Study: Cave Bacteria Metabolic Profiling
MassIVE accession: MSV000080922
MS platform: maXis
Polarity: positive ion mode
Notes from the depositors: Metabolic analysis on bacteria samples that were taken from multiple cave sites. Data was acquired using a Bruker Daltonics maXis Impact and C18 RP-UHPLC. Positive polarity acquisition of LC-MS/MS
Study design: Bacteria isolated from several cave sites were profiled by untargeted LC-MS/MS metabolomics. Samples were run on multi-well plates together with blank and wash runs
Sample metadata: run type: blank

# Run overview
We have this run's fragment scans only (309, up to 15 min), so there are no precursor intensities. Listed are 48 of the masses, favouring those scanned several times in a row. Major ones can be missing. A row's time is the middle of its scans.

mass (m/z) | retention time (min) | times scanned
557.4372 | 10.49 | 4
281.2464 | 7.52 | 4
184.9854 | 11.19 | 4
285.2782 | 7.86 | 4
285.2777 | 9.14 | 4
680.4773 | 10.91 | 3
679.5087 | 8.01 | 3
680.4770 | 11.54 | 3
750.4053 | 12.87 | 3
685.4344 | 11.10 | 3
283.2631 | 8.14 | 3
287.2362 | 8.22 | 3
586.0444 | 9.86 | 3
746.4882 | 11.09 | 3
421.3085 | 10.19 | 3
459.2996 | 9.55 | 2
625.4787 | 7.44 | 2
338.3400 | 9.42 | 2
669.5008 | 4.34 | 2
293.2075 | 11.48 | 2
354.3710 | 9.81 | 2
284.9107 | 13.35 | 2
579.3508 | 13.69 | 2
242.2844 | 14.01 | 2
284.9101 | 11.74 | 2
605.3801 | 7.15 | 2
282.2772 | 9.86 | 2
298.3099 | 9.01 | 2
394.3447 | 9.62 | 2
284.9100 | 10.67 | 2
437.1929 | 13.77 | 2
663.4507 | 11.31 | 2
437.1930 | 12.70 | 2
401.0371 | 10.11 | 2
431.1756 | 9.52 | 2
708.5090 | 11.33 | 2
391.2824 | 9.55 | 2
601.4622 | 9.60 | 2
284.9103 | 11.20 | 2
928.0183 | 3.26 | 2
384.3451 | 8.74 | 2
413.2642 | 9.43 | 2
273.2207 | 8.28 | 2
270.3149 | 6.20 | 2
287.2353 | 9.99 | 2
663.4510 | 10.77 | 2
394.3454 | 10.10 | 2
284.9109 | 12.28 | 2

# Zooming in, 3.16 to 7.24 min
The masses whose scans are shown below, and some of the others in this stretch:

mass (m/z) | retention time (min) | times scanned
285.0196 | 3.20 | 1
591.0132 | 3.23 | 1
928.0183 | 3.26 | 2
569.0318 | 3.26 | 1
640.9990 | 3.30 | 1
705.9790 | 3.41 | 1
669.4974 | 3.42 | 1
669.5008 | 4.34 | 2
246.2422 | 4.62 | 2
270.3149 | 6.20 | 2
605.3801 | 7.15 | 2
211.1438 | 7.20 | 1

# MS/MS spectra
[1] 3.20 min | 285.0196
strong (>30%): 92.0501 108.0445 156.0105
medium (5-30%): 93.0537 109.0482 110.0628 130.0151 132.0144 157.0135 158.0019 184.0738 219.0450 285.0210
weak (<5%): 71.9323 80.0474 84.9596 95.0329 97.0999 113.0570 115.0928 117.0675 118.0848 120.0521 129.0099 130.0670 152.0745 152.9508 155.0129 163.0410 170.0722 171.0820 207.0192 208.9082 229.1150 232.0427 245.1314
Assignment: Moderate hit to Sulfachloropyridazine, Nc1ccc(S(=O)(=O)Nc2ccc(Cl)nn2)cc1; C10H9ClN4O2S as [M+H]+. The formula is firmer than the structure.
Fragment ions: 92.0501 C6H6N+ loss of C4H4ClN3O2S; 108.0445 C6H6NO+ loss of C4H4ClN3OS; 130.0151 C4H5ClN3+ loss of C6H5NO2S; 156.0105 C6H6NO2S+ loss of C4H4ClN3; 285.0210 precursor

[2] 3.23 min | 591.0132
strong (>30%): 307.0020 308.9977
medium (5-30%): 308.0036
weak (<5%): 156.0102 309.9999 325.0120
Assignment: Elutes with scan 1, and the two masses fit one molecule, C10H9ClN4O2S, as [M+H]+ there and [2M+Na]+ here. The ion is then C20H18Cl2N8NaO4S2+.

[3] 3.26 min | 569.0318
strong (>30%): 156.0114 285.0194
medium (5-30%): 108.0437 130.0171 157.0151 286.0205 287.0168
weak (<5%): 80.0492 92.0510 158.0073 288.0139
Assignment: Appears at about the same time as scan 1, and the two masses fit one molecule, C10H9ClN4O2S, as [M+H]+ there and [2M+H]+ here. So this ion is probably C20H19Cl2N8O4S2+.
Fragment ions: 108.0437 C6H6NO+

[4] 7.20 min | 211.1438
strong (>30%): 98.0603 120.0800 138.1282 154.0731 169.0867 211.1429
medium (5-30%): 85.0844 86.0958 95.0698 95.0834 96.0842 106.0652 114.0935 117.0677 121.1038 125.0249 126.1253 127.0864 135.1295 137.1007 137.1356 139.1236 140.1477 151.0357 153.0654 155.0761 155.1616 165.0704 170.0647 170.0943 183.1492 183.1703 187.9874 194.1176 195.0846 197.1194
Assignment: Ion formula C11H19N2O2+; adduct and structure open. (p = 0.95).
Fragment ions: 86.0958 C5H12N+ loss of C6H7NO2; 98.0603 C5H8NO+ loss of C6H11NO; 106.0652 C7H8N+ loss of C4H11NO2; 117.0677 C4H9N2O2+ loss of C7H10; 120.0800 C8H10N+ loss of C3H9NO2; 127.0864 C6H11N2O+ loss of C5H8O; 138.1282 C9H16N+ loss of C2H3NO2; 139.1236 C8H15N2+ loss of C3H4O2; 153.0654 C7H9N2O2+ loss of C4H10; 183.1492 C10H19N2O+ loss of CO; 194.1176 C11H16NO2+ loss of NH3; 211.1429 precursor
Structure candidates for C11H18N2O2 [M+H]+, most likely first: Cyclo(proline-leucine), CC(C)CC1NC(=O)C2CCCN2C1=O (35%); other (65%)

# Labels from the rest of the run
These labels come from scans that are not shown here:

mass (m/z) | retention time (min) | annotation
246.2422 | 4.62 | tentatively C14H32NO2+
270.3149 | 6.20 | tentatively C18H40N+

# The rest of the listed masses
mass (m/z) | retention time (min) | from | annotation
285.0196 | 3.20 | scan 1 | tentatively Sulfachloropyridazine or an isomer, C10H9ClN4O2S [M+H]+, often an added standard
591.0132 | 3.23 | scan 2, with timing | probably [2M+Na]+ of the molecule that gives 285.0196 (tentatively Sulfachloropyridazine or an isomer), often an added standard
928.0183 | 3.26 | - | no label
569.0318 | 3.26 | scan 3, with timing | probably [2M+H]+ of the molecule that gives 285.0196 (tentatively Sulfachloropyridazine or an isomer), often an added standard
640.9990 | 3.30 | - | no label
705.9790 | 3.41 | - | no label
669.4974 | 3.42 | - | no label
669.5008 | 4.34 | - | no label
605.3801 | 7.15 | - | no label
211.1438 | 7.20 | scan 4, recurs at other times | C11H19N2O2+ (perhaps background, or a peak's tail)

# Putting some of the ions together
- At 3.20 min, 3 masses probably come from one molecule, tentatively Sulfachloropyridazine or an isomer (C10H9ClN4O2S), often an added standard: 285.0196 [M+H]+, 569.0318 [2M+H]+ and 591.0132 [2M+Na]+.